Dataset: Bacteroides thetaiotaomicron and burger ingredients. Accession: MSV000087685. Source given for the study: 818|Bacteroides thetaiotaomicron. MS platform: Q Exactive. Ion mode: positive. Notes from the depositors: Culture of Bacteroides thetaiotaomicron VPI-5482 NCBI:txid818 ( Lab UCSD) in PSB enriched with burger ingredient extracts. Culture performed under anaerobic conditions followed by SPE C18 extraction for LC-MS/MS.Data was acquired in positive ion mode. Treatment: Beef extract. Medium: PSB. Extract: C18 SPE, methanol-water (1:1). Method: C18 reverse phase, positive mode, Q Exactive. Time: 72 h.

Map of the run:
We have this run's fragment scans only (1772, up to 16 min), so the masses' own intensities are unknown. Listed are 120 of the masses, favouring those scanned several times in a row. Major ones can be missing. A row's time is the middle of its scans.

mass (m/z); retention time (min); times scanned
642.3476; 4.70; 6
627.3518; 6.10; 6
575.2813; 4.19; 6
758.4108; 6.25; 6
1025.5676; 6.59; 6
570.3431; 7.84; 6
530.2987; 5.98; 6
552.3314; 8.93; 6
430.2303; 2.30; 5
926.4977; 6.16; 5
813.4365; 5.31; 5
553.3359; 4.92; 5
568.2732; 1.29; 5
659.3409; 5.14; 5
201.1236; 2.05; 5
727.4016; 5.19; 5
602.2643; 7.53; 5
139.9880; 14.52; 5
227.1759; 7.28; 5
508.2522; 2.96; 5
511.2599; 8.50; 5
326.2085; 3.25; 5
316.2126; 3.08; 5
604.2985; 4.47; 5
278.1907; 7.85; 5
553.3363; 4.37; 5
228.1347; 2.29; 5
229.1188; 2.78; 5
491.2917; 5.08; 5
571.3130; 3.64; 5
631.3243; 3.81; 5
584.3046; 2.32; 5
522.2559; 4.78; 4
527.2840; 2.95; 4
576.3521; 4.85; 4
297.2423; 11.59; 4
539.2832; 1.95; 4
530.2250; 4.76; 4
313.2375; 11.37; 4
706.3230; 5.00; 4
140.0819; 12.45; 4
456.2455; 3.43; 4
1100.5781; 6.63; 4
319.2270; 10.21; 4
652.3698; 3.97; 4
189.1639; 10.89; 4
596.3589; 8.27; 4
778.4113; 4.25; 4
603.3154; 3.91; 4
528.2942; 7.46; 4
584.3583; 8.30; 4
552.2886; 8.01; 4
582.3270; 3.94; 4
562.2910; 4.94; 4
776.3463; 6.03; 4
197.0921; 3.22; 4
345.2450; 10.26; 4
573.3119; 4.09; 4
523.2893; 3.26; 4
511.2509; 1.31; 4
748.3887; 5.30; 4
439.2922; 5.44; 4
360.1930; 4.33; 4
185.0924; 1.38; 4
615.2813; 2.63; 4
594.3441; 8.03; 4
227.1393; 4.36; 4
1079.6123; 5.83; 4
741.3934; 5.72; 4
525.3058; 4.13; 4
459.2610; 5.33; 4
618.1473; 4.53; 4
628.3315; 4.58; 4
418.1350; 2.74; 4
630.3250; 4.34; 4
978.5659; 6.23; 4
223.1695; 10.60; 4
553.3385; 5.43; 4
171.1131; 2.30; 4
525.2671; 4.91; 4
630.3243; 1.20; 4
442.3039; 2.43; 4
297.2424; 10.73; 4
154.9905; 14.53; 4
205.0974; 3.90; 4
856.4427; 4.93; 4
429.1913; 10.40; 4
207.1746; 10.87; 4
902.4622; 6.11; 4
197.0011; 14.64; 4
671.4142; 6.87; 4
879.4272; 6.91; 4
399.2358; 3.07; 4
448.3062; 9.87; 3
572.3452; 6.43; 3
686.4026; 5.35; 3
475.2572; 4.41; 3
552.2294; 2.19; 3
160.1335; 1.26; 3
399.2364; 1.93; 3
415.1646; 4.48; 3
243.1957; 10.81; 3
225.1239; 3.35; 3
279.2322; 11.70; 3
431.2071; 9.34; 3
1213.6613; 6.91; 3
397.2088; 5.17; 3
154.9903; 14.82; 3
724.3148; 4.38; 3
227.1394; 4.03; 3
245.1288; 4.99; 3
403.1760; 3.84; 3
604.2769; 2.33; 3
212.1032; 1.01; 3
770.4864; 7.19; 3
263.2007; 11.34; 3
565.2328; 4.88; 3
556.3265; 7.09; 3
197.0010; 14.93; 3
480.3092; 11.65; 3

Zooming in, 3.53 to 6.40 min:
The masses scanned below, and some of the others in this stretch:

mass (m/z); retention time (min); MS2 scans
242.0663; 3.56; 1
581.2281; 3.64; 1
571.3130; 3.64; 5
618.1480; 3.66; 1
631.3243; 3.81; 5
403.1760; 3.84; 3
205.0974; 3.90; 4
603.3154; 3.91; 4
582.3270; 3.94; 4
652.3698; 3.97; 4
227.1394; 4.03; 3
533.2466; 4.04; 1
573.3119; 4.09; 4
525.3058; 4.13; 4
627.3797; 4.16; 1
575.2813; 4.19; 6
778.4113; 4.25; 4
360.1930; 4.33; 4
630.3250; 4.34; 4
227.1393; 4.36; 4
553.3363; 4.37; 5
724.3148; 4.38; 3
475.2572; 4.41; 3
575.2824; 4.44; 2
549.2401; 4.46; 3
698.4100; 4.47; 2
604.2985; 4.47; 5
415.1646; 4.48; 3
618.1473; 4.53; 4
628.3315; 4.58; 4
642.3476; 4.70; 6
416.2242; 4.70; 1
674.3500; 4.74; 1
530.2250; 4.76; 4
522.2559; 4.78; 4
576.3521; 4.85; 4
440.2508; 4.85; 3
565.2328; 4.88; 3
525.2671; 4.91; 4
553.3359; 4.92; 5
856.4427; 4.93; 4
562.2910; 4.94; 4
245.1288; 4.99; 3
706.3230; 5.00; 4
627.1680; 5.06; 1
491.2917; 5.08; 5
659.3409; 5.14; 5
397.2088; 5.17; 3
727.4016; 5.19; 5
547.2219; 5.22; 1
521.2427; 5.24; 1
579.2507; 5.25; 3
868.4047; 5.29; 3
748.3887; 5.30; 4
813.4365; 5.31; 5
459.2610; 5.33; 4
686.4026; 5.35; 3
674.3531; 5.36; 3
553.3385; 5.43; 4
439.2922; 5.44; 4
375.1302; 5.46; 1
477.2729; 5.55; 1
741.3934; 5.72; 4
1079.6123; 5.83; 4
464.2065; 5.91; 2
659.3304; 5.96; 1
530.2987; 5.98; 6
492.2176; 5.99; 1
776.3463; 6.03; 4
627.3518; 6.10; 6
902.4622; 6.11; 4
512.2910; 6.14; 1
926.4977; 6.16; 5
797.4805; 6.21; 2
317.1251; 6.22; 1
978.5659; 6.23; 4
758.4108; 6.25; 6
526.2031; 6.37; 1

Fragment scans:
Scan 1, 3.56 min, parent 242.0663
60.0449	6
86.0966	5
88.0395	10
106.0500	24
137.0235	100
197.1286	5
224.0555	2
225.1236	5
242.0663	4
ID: Tentatively N-(2,3-Dihydroxybenzoyl)-serine, O=C(NC(CO)C(=O)O)c1cccc(O)c1O (C10H11NO6, [M+H]+). Estimated probability 0.52. Likely class: Carboxylic acids and derivatives.
Assigned peaks: m/z 60.0449 C2H6NO+ loss of C8H6O5; m/z 88.0395 C3H6NO2+ loss of C7H6O4; m/z 106.0500 C3H8NO3+ loss of C7H4O3; m/z 137.0235 C7H5O3+ loss of C3H7NO3; m/z 242.0663 C10H12NO6+ (precursor)
Ranked candidates for C10H11NO6 [M+H]+: N-(2,3-Dihydroxybenzoyl)-serine, O=C(NC(CO)C(=O)O)c1cccc(O)c1O (0.52); 2-[(2,4-dihydroxybenzoyl)amino]-3-hydroxypropanoic acid, O=C(NC(CO)C(=O)O)c1ccc(O)cc1O (0.14); 2-[(2,6-dihydroxybenzoyl)amino]-3-hydroxypropanoic acid, O=C(NC(CO)C(=O)O)c1c(O)cccc1O (0.07); something else (0.27)

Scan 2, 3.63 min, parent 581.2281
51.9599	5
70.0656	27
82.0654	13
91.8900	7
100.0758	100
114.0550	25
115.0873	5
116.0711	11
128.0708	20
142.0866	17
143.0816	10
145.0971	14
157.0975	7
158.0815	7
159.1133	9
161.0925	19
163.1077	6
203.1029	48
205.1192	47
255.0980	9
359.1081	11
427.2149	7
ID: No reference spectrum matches. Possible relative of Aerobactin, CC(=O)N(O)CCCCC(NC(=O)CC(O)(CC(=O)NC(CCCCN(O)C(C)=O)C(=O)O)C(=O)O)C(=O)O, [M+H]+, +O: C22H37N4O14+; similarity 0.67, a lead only. Candidate ion formulas, none certain: C34H33N2O7+, score 0.14. By mass alone: 163.1077 C6H15N2O3+, 161.0925 C6H13N2O3+, 159.1133 C7H15N2O2+, 158.0815 C7H12NO3+, 157.0975 C7H13N2O2+, 145.0971 C6H13N2O2+, 143.0816 C6H11N2O2+, 142.0866 C7H12NO2+, 128.0708 C6H10NO2+, 116.0711 C5H10NO2+, 115.0873 C5H11N2O+, 114.0550 C5H8NO2+, 100.0758 C5H10NO+, 82.0654 C5H8N+, 70.0656 C4H8N+. Often a marker: 70.0656 (proline immonium); isomers are possible.

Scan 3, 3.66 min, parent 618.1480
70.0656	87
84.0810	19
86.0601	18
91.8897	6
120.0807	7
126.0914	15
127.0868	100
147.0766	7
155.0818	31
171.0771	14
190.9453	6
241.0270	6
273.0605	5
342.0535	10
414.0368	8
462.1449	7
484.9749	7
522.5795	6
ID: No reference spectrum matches. No formula scored well. By mass alone: 171.0771 C7H11N2O3+, 155.0818 C7H11N2O2+, 147.0766 C5H11N2O3+, 127.0868 C6H11N2O+, 126.0914 C7H12NO+, 120.0807 C8H10N+, 86.0601 C4H8NO+, 84.0810 C5H10N+, 70.0656 C4H8N+. Often a marker: 84.0810 (lysine or pipecolate immonium), 70.0656 (proline immonium); isomers are possible.

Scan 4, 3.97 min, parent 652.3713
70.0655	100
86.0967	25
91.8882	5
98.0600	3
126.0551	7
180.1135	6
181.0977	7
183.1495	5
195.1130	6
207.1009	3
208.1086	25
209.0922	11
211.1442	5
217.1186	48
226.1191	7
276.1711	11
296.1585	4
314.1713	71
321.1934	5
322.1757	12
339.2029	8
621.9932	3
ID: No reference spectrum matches. No formula scored well. By mass alone: 126.0551 C6H8NO2+, 86.0967 C5H12N+, 70.0655 C4H8N+. Often a marker: 86.0967 (leucine or isoleucine immonium), 70.0655 (proline immonium); isomers are possible.

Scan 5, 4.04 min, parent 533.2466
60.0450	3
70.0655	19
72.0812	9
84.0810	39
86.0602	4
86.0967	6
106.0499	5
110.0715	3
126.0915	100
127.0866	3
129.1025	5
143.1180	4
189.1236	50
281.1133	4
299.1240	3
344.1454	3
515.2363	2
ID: Likely formula C22H36N4O11 ([M+H]+, ion C22H37N4O11+). Estimated probability 0.86.
Assigned peaks: m/z 70.0655 C4H8N+; m/z 72.0812 C4H10N+; m/z 84.0810 C5H10N+; m/z 86.0967 C5H12N+; m/z 106.0499 C3H8NO3+; m/z 126.0915 C7H12NO+; m/z 129.1025 C6H13N2O+; m/z 143.1180 C7H15N2O+; m/z 189.1236 C8H17N2O3+; m/z 281.1133 C13H17N2O5+

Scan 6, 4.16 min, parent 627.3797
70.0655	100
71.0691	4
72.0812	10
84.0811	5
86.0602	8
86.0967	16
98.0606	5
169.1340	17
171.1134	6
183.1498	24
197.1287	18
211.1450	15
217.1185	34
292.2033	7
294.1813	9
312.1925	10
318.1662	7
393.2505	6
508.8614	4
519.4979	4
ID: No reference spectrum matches. Candidate ion formulas, none certain: C31H55N4O7S+, score 0.12. By mass alone: 171.1134 C8H15N2O2+, 169.1340 C9H17N2O+, 86.0967 C5H12N+, 86.0602 C4H8NO+, 72.0812 C4H10N+, 70.0655 C4H8N+. Often a marker: 86.0967 (leucine or isoleucine immonium), 70.0655 (proline immonium); isomers are possible.

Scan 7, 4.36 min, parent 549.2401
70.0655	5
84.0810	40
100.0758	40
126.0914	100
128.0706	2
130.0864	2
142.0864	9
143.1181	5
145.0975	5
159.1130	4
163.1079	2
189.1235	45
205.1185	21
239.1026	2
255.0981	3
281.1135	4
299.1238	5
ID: Likely formula C22H36N4O12 ([M+H]+, ion C22H37N4O12+). Estimated probability 0.99.
Assigned peaks: m/z 70.0655 C4H8N+; m/z 84.0810 C5H10N+; m/z 100.0758 C5H10NO+; m/z 126.0914 C7H12NO+; m/z 142.0864 C7H12NO2+; m/z 143.1181 C7H15N2O+; m/z 145.0975 C6H13N2O2+; m/z 159.1130 C7H15N2O2+; m/z 189.1235 C8H17N2O3+; m/z 205.1185 C8H17N2O4+; m/z 281.1135 C13H17N2O5+; m/z 299.1238 C13H19N2O6+
Ranked candidates for C22H36N4O12 [M+H]+: CC(=O)NCCCCC(NC(=O)CC(O)(CC(=O)NC(CCCCN(O)C(C)=O)C(=O)O)C(=O)O)C(=O)O (in silico) (0.16); something else (0.84)

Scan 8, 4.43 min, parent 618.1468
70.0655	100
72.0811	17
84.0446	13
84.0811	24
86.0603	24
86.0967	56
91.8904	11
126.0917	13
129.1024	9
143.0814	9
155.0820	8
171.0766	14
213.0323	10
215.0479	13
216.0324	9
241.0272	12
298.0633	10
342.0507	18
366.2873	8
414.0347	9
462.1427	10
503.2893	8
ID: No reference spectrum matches. Candidate ion formulas, none certain: C20H34N3O15P2+, score 0.19. By mass alone: 171.0766 C7H11N2O3+, 155.0820 C7H11N2O2+, 143.0814 C6H11N2O2+, 129.1024 C6H13N2O+, 126.0917 C7H12NO+, 86.0967 C5H12N+, 86.0603 C4H8NO+, 84.0811 C5H10N+, 84.0446 C4H6NO+, 72.0811 C4H10N+, 70.0655 C4H8N+. Often a marker: 86.0967 (leucine or isoleucine immonium), 84.0811 (lysine or pipecolate immonium), 70.0655 (proline immonium); isomers are possible.

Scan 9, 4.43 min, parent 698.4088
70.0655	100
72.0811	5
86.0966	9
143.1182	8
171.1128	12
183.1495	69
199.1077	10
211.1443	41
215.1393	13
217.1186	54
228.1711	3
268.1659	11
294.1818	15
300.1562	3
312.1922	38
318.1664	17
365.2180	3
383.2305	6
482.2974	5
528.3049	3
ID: Likely formula C32H55N7O10 ([M+H]+, ion C32H56N7O10+). Estimated probability 0.84.
Assigned peaks: m/z 70.0655 C4H8N+; m/z 72.0811 C4H10N+; m/z 86.0966 C5H12N+; m/z 143.1182 C7H15N2O+; m/z 171.1128 C8H15N2O2+; m/z 183.1495 C10H19N2O+; m/z 199.1077 C9H15N2O3+; m/z 211.1443 C11H19N2O2+; m/z 215.1393 C10H19N2O3+; m/z 217.1186 C9H17N2O4+; m/z 268.1659 C13H22N3O3+; m/z 294.1818 C15H24N3O3+; m/z 383.2305 C18H31N4O5+

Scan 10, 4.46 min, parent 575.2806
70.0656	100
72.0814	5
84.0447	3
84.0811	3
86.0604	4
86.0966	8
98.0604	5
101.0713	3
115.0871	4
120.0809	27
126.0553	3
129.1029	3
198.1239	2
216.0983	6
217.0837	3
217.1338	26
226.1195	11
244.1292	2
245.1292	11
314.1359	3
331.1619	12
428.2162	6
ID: Likely NC(=O)CCC(NC(=O)C1CCCN1C(=O)C1CCCN1C(=O)C(N)Cc1ccccc1)C(=O)NC(CO)C(=O)O or a close isomer (C27H38N6O8, [M+H]+). Estimated probability 0.73.
Assigned peaks: m/z 70.0656 C4H8N+; m/z 72.0814 C4H10N+; m/z 86.0604 C4H8NO+; m/z 86.0966 C5H12N+; m/z 98.0604 C5H8NO+; m/z 115.0871 C5H11N2O+; m/z 120.0809 C8H10N+; m/z 216.0983 C8H14N3O4+; m/z 217.1338 C13H17N2O+; m/z 226.1195 C10H16N3O3+; m/z 245.1292 C14H17N2O2+; m/z 331.1619 C13H23N4O6+

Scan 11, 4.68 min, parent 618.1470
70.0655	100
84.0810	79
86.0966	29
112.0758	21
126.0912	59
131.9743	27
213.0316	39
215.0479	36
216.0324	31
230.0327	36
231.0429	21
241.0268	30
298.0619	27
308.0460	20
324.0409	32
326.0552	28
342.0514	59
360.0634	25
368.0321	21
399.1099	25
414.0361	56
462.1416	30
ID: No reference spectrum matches. No formula scored well. By mass alone: 112.0758 C6H10NO+, 86.0966 C5H12N+, 84.0810 C5H10N+, 70.0655 C4H8N+. Often a marker: 86.0966 (leucine or isoleucine immonium), 84.0810 (lysine or pipecolate immonium), 70.0655 (proline immonium); isomers are possible.

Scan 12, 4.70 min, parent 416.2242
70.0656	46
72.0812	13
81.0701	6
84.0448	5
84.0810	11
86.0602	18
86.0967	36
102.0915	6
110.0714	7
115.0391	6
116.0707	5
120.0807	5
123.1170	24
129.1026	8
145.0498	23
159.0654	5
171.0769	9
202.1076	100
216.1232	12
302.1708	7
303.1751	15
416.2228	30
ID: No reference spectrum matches. No formula scored well. By mass alone: 171.0769 C7H11N2O3+, 145.0498 C6H9O4+, 129.1026 C6H13N2O+, 123.1170 C9H15+, 120.0807 C8H10N+, 115.0391 C5H7O3+, 110.0714 C5H8N3+, 102.0915 C5H12NO+, 86.0967 C5H12N+, 86.0602 C4H8NO+, 84.0810 C5H10N+, 81.0701 C6H9+, 72.0812 C4H10N+, 70.0656 C4H8N+. Often a marker: 86.0967 (leucine or isoleucine immonium), 70.0656 (proline immonium); isomers are possible.

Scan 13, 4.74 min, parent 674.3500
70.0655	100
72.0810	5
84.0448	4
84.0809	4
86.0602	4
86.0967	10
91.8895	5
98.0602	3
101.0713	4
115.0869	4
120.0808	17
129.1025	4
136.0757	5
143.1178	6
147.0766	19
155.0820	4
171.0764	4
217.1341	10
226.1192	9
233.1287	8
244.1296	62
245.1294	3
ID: Tentatively CC(N)C(=O)NC(C(=O)N1CCCC1C(=O)NC(Cc1ccc(O)cc1)C(=O)N1CCCC1C(=O)NC(CCC(N)=O)C(=O)O)C(C)C or a related isomer (C32H47N7O9, [M+H]+). Estimated probability 0.52.
Assigned peaks: m/z 70.0655 C4H8N+; m/z 72.0810 C4H10N+; m/z 84.0448 C4H6NO+; m/z 86.0602 C4H8NO+; m/z 86.0967 C5H12N+; m/z 120.0808 C8H10N+; m/z 136.0757 C8H10NO+; m/z 143.1178 C7H15N2O+; m/z 147.0766 C5H11N2O3+; m/z 217.1341 C13H17N2O+; m/z 226.1192 C10H16N3O3+; m/z 233.1287 C13H17N2O2+; m/z 244.1296 C10H18N3O4+
Ranked candidates for C32H47N7O9 [M+H]+: CC(N)C(=O)NC(C(=O)N1CCCC1C(=O)NC(Cc1ccc(O)cc1)C(=O)N1CCCC1C(=O)NC(CCC(N)=O)C(=O)O)C(C)C (0.36); something else (0.64)

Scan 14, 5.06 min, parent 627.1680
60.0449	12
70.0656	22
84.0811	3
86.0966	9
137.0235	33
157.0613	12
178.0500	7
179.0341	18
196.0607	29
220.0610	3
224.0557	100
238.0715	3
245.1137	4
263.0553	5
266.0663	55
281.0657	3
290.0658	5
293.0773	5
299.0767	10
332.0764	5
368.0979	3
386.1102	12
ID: Likely formula C26H30N2O16 ([M+H]+, ion C26H31N2O16+). Estimated probability 0.97.
Assigned peaks: m/z 60.0449 C2H6NO+; m/z 70.0656 C4H8N+; m/z 86.0966 C5H12N+; m/z 137.0235 C7H5O3+; m/z 157.0613 C6H9N2O3+; m/z 178.0500 C9H8NO3+; m/z 179.0341 C9H7O4+; m/z 196.0607 C9H10NO4+; m/z 224.0557 C10H10NO5+; m/z 263.0553 C13H11O6+; m/z 266.0663 C12H12NO6+; m/z 290.0658 C14H12NO6+; m/z 293.0773 C13H13N2O6+; m/z 299.0767 C13H15O8+; m/z 332.0764 C16H14NO7+; m/z 386.1102 C16H20NO10+
Ranked candidates for C26H30N2O16 [M+H]+: O=C(NC(COC(=O)C(CO)NC(=O)c1cccc(O)c1O)C(=O)O)c1cc(C2OC(CO)C(O)C(O)C2O)cc(O)c1O (0.20); O=C(NC(COC(=O)C(CO)NC(=O)c1cc(C2OC(CO)C(O)C(O)C2O)cc(O)c1O)C(=O)O)c1cccc(O)c1O (0.12); something else (0.68)

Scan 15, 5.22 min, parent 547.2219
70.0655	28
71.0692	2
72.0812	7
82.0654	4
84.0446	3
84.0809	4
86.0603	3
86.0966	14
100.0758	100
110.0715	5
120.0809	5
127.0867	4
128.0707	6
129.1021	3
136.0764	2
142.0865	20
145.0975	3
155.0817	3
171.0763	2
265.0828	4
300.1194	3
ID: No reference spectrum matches. No formula scored well. By mass alone: 142.0865 C7H12NO2+, 128.0707 C6H10NO2+, 120.0809 C8H10N+, 100.0758 C5H10NO+, 86.0966 C5H12N+, 72.0812 C4H10N+, 70.0655 C4H8N+. Often a marker: 70.0655 (proline immonium); isomers are possible.

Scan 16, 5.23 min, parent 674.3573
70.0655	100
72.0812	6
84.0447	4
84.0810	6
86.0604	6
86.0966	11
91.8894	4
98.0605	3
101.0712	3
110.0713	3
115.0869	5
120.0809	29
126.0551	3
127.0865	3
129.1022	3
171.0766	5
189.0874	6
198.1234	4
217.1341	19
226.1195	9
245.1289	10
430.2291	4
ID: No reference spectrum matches. No formula scored well. By mass alone: 120.0809 C8H10N+, 115.0869 C5H11N2O+, 86.0966 C5H12N+, 86.0604 C4H8NO+, 84.0810 C5H10N+, 72.0812 C4H10N+, 70.0655 C4H8N+. Often a marker: 120.0809 (phenylalanine immonium), 70.0655 (proline immonium); isomers are possible.

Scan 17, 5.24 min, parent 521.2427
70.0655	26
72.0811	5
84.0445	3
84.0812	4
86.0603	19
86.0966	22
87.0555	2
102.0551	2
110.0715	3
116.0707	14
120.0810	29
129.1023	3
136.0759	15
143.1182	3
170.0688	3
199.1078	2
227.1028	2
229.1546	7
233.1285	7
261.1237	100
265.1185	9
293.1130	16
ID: Ion formula C28H33N4O6+; adduct and structure open. Estimated probability 0.96.
Assigned peaks: m/z 70.0655 C4H8N+; m/z 72.0811 C4H10N+; m/z 84.0812 C5H10N+; m/z 86.0603 C4H8NO+; m/z 86.0966 C5H12N+; m/z 116.0707 C5H10NO2+; m/z 120.0810 C8H10N+; m/z 136.0759 C8H10NO+; m/z 229.1546 C11H21N2O3+; m/z 233.1285 C13H17N2O2+; m/z 261.1237 C14H17N2O3+; m/z 265.1185 C13H17N2O4+; m/z 293.1130 C14H17N2O5+

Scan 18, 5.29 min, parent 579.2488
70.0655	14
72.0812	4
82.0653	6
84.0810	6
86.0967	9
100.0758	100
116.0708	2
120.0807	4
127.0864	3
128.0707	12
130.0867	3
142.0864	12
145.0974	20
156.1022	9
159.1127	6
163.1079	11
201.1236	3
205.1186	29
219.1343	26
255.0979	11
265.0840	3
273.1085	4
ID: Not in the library, but it fragments like Aerobactin (CC(=O)N(O)CCCCC(NC(=O)CC(O)(CC(=O)NC(CCCCN(O)C(C)=O)C(=O)O)C(=O)O)C(=O)O) offset by +14.0157 = +CH2. That gives C23H38N4O13 ([M+H]+). The formula is firmer than the structure.
Assigned peaks: m/z 82.0653 C5H8N+; m/z 84.0810 C5H10N+; m/z 100.0758 C5H10NO+; m/z 127.0864 C6H11N2O+; m/z 128.0707 C6H10NO2+; m/z 130.0867 C6H12NO2+; m/z 142.0864 C7H12NO2+; m/z 145.0974 C6H13N2O2+; m/z 156.1022 C8H14NO2+; m/z 159.1127 C7H15N2O2+; m/z 163.1079 C6H15N2O3+; m/z 201.1236 C9H17N2O3+; m/z 205.1186 C8H17N2O4+; m/z 219.1343 C9H19N2O4+; m/z 255.0979 C11H15N2O5+; m/z 273.1085 C11H17N2O6+

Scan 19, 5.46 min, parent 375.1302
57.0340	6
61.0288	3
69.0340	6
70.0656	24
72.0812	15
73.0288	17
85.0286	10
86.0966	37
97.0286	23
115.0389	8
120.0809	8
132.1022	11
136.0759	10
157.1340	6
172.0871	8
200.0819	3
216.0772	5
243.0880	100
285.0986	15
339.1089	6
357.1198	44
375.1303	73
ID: Likely formula C17H18N4O6 ([M+H]+, ion C17H19N4O6+). Estimated probability 0.96.
Assigned peaks: m/z 57.0340 C3H5O+; m/z 69.0340 C4H5O+; m/z 70.0656 C4H8N+; m/z 72.0812 C4H10N+; m/z 73.0288 C3H5O2+; m/z 85.0286 C4H5O2+; m/z 86.0966 C5H12N+; m/z 97.0286 C5H5O2+; m/z 115.0389 C5H7O3+; m/z 120.0809 C8H10N+; m/z 136.0759 C8H10NO+; m/z 172.0871 C10H10N3+; m/z 216.0772 C11H10N3O2+ loss of C6H9NO4; m/z 243.0880 C12H11N4O2+ loss of C5H8O4; m/z 285.0986 C14H13N4O3+ loss of C3H6O3; m/z 339.1089 C17H15N4O4+ loss of 2 H2O; m/z 357.1198 C17H17N4O5+ loss of H2O; m/z 375.1303 C17H19N4O6+ (precursor)

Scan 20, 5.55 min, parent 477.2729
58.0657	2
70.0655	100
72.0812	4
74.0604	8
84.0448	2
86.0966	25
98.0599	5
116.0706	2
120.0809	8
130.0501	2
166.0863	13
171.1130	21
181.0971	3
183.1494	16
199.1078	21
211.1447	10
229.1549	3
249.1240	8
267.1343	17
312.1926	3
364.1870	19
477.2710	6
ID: Likely formula C24H36N4O6 ([M+H]+, ion C24H37N4O6+). Estimated probability 0.99.
Assigned peaks: m/z 70.0655 C4H8N+; m/z 72.0812 C4H10N+; m/z 74.0604 C3H8NO+; m/z 86.0966 C5H12N+; m/z 98.0599 C5H8NO+; m/z 120.0809 C8H10N+; m/z 166.0863 C9H12NO2+; m/z 171.1130 C8H15N2O2+; m/z 183.1494 C10H19N2O+; m/z 199.1078 C9H15N2O3+; m/z 211.1447 C11H19N2O2+; m/z 249.1240 C13H17N2O3+; m/z 267.1343 C13H19N2O4+; m/z 364.1870 C18H26N3O5+ loss of C6H11NO; m/z 477.2710 C24H37N4O6+ (precursor)
Ranked candidates for C24H36N4O6 [M+H]+: CCC(C)C(N)C(=O)N1CCCC1C(=O)NC(C(=O)NC(Cc1ccccc1)C(=O)O)C(C)O (in silico) (0.21); something else (0.79)

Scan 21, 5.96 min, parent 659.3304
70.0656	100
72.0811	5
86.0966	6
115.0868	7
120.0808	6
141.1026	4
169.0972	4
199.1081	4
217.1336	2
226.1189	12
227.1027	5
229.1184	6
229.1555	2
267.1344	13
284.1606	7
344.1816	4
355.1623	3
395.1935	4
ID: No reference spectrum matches. No formula scored well. By mass alone: 120.0808 C8H10N+, 115.0868 C5H11N2O+, 86.0966 C5H12N+, 70.0656 C4H8N+. Often a marker: 70.0656 (proline immonium); isomers are possible.

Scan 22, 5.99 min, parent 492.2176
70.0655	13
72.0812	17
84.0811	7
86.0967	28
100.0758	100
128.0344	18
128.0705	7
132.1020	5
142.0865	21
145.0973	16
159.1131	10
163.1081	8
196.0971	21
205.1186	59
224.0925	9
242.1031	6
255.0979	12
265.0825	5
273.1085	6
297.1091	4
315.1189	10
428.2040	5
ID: Likely formula C20H33N3O11 ([M+H]+, ion C20H34N3O11+). Estimated probability 0.97.
Assigned peaks: m/z 70.0655 C4H8N+; m/z 72.0812 C4H10N+; m/z 84.0811 C5H10N+; m/z 86.0967 C5H12N+; m/z 100.0758 C5H10NO+; m/z 128.0344 C5H6NO3+; m/z 128.0705 C6H10NO2+; m/z 132.1020 C6H14NO2+; m/z 142.0865 C7H12NO2+; m/z 145.0973 C6H13N2O2+; m/z 159.1131 C7H15N2O2+; m/z 163.1081 C6H15N2O3+; m/z 196.0971 C10H14NO3+; m/z 205.1186 C8H17N2O4+; m/z 224.0925 C11H14NO4+; m/z 242.1031 C11H16NO5+; m/z 255.0979 C11H15N2O5+; m/z 265.0825 C12H13N2O5+; m/z 273.1085 C11H17N2O6+; m/z 297.1091 C13H17N2O6+ loss of C7H17NO5; m/z 315.1189 C13H19N2O7+ loss of C7H15NO4; m/z 428.2040 C19H30N3O8+ loss of CH2O2 + H2O
Ranked candidates for C20H33N3O11 [M+H]+: CC(=O)N(O)CCCCC(NC(=O)CC(O)(CC(=O)NC(CC(C)C)C(=O)O)C(=O)O)C(=O)O (in silico) (0.06); CC(=O)N(O)CCCCC(NC(=O)CC(O)(CC(=O)O)C(=O)NC(CC(C)C)C(=O)O)C(=O)O (in silico) (0.04); something else (0.90)

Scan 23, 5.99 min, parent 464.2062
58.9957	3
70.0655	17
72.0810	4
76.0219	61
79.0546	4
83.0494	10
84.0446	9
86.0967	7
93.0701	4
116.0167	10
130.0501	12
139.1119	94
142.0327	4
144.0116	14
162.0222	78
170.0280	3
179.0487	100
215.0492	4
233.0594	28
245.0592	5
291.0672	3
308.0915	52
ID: C19H33N3O8S, [M+H]+: 4-hydroxynonenal glutathione or an isomer (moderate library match). CCCCCC(O)C(CC=O)SCC(NC(=O)CCC(N)C(=O)O)C(=O)NCC(=O)O.
Assigned peaks: m/z 76.0219 C2H6NS+; m/z 83.0494 C5H7O+; m/z 84.0446 C4H6NO+; m/z 86.0967 C5H12N+; m/z 116.0167 C4H6NOS+; m/z 130.0501 C5H8NO3+; m/z 139.1119 C9H15O+; m/z 162.0222 C5H8NO3S+; m/z 308.0915 C10H18N3O6S+ loss of C9H16O2

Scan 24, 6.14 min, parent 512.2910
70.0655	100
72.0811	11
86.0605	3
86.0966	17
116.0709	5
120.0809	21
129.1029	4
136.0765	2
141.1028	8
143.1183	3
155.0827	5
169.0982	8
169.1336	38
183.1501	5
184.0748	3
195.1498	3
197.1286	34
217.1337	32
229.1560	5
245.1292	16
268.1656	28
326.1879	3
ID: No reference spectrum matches. Candidate ion formulas, none certain: C32H38N3O3+, score 0.19. By mass alone: 169.1336 C9H17N2O+, 141.1028 C7H13N2O+, 120.0809 C8H10N+, 116.0709 C5H10NO2+, 86.0966 C5H12N+, 72.0811 C4H10N+, 70.0655 C4H8N+. Often a marker: 120.0809 (phenylalanine immonium), 70.0655 (proline immonium); isomers are possible.

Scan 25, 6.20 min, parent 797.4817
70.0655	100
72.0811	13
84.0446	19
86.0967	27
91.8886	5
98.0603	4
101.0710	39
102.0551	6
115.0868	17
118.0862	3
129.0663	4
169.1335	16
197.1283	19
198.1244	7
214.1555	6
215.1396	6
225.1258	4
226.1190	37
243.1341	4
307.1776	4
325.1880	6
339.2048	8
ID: Ion formula C37H65N8O11+; adduct and structure open. Estimated probability 0.91.
Assigned peaks: m/z 70.0655 C4H8N+; m/z 72.0811 C4H10N+; m/z 84.0446 C4H6NO+; m/z 86.0967 C5H12N+; m/z 101.0710 C4H9N2O+; m/z 102.0551 C4H8NO2+; m/z 115.0868 C5H11N2O+; m/z 169.1335 C9H17N2O+; m/z 197.1283 C10H17N2O2+; m/z 198.1244 C9H16N3O2+; m/z 214.1555 C10H20N3O2+; m/z 215.1396 C10H19N2O3+; m/z 226.1190 C10H16N3O3+; m/z 243.1341 C11H19N2O4+; m/z 307.1776 C15H23N4O3+; m/z 339.2048 C17H23N8+

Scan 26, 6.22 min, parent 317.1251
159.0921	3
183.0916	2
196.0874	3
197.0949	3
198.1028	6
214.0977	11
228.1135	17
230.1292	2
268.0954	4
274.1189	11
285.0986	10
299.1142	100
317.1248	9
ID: Likely formula C15H16N4O4 ([M+H]+, ion C15H17N4O4+). Estimated probability 0.97. Likely class: Pteridines and derivatives.
Assigned peaks: m/z 198.1028 C12H12N3+ loss of C3H5NO4; m/z 214.0977 C12H12N3O+ loss of C3H5NO3; m/z 228.1135 C13H14N3O+ loss of C2H3NO3; m/z 274.1189 C14H16N3O3+ loss of HNCO; m/z 285.0986 C14H13N4O3+ loss of CH4O; m/z 299.1142 C15H15N4O3+ loss of H2O; m/z 317.1248 C15H17N4O4+ (precursor)

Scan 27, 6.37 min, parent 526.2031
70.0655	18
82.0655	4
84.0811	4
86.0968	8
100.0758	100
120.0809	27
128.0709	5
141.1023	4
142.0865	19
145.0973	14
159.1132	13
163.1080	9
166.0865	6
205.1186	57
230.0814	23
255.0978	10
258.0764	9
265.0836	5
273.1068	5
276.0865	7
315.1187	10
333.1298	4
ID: Likely formula C23H31N3O11 ([M+H]+, ion C23H32N3O11+). Estimated probability 1.00.
Assigned peaks: m/z 70.0655 C4H8N+; m/z 82.0655 C5H8N+; m/z 84.0811 C5H10N+; m/z 86.0968 C5H12N+; m/z 100.0758 C5H10NO+; m/z 120.0809 C8H10N+; m/z 128.0709 C6H10NO2+; m/z 142.0865 C7H12NO2+; m/z 145.0973 C6H13N2O2+; m/z 159.1132 C7H15N2O2+; m/z 163.1080 C6H15N2O3+; m/z 166.0865 C9H12NO2+; m/z 205.1186 C8H17N2O4+; m/z 230.0814 C13H12NO3+; m/z 255.0978 C11H15N2O5+; m/z 258.0764 C14H12NO4+; m/z 276.0865 C14H14NO5+; m/z 315.1187 C13H19N2O7+
Ranked candidates for C23H31N3O11 [M+H]+: CC(=O)N(O)CCCCC(NC(=O)CC(O)(CC(=O)NC(Cc1ccccc1)C(=O)O)C(=O)O)C(=O)O (in silico) (0.15); CC(=O)N(O)CCCCC(NC(=O)CC(O)(CC(=O)O)C(=O)NC(Cc1ccccc1)C(=O)O)C(=O)O (in silico) (0.07); something else (0.78)

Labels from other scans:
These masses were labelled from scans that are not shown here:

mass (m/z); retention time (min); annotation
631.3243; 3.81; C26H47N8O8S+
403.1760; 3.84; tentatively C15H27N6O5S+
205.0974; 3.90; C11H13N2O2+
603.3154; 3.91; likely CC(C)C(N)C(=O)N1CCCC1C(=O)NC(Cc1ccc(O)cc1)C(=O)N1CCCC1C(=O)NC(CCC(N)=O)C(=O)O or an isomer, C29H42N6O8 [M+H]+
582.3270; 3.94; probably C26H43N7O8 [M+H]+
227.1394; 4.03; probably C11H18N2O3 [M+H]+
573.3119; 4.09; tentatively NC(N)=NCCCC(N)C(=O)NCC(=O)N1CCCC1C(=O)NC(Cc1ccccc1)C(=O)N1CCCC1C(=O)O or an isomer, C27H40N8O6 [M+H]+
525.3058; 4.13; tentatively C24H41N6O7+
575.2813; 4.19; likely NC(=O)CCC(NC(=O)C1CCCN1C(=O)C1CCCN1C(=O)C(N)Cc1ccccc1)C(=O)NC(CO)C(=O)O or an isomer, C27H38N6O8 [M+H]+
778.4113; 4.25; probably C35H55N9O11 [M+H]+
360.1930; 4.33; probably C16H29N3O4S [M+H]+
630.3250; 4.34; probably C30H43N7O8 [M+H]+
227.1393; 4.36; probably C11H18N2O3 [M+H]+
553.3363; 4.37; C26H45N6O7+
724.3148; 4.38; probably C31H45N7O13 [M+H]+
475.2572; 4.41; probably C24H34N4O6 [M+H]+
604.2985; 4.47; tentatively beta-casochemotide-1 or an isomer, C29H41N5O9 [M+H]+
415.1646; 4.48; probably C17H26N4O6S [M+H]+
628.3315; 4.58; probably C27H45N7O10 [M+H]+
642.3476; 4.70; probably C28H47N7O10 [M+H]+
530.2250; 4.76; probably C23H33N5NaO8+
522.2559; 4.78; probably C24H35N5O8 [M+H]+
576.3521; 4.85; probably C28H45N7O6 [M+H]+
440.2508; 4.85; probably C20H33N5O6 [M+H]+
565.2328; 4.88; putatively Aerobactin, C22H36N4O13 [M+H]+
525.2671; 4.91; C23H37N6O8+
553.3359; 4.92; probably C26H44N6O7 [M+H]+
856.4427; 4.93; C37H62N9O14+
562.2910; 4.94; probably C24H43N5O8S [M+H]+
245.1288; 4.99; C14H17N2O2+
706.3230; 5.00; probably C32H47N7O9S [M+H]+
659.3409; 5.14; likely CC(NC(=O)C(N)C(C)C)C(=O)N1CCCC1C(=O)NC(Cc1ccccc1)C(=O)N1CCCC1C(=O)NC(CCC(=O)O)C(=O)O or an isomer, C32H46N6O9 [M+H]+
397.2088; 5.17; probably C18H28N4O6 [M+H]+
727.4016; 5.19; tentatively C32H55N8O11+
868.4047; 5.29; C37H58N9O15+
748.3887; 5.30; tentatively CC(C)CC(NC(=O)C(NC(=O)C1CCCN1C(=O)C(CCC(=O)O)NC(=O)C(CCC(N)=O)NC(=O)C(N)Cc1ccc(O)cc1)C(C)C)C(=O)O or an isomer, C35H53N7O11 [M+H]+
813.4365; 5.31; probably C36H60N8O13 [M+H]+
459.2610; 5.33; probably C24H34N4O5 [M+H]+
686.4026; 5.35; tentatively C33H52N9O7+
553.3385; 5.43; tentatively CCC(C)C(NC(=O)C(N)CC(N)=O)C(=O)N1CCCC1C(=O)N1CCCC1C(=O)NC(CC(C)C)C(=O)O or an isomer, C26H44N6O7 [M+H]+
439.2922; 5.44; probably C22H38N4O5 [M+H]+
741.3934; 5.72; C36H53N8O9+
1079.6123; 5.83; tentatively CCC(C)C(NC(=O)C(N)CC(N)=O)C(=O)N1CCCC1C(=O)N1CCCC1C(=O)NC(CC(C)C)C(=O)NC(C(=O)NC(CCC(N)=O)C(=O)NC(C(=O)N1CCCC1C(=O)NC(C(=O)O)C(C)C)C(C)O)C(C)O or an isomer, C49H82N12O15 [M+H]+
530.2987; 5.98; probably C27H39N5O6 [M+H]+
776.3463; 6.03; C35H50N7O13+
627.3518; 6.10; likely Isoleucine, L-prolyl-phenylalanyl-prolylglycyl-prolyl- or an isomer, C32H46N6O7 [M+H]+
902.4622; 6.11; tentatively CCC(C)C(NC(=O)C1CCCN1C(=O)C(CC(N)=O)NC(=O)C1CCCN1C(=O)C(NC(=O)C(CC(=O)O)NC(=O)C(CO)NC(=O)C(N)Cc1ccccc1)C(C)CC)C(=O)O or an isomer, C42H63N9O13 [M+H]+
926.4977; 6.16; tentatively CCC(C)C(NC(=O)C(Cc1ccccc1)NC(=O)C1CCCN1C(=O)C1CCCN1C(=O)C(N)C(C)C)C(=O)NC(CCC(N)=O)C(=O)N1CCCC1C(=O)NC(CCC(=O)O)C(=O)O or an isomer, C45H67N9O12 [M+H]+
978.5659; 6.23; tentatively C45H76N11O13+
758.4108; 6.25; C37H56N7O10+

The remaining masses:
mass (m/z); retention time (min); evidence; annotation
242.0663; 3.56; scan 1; tentatively N-(2,3-Dihydroxybenzoyl)-serine, C10H11NO6 [M+H]+
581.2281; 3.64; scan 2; not assigned
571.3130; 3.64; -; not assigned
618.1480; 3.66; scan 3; not assigned
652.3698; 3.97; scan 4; not assigned
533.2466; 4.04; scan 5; probably C22H36N4O11 [M+H]+
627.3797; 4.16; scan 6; not assigned
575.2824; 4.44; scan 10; likely NC(=O)CCC(NC(=O)C1CCCN1C(=O)C1CCCN1C(=O)C(N)Cc1ccccc1)C(=O)NC(CO)C(=O)O or an isomer, C27H38N6O8 [M+H]+
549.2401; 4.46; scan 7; probably C22H36N4O12 [M+H]+
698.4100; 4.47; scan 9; probably C32H55N7O10 [M+H]+
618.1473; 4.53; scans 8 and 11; not assigned
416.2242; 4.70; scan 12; not assigned
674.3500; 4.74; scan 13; tentatively CC(N)C(=O)NC(C(=O)N1CCCC1C(=O)NC(Cc1ccc(O)cc1)C(=O)N1CCCC1C(=O)NC(CCC(N)=O)C(=O)O)C(C)C or an isomer, C32H47N7O9 [M+H]+
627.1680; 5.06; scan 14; probably C26H30N2O16 [M+H]+
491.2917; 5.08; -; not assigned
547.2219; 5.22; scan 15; not assigned
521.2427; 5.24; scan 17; C28H33N4O6+
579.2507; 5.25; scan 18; probably C23H38N4O13 [M+H]+
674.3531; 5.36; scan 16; not assigned
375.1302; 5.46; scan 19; probably C17H18N4O6 [M+H]+
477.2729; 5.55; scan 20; probably C24H36N4O6 [M+H]+
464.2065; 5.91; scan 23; tentatively 4-hydroxynonenal glutathione or an isomer, C19H33N3O8S [M+H]+
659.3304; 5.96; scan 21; not assigned
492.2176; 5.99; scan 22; probably C20H33N3O11 [M+H]+
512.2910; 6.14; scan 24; not assigned
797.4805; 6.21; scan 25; C37H65N8O11+
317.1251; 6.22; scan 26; probably C15H16N4O4 [M+H]+
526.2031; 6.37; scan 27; probably C23H31N3O11 [M+H]+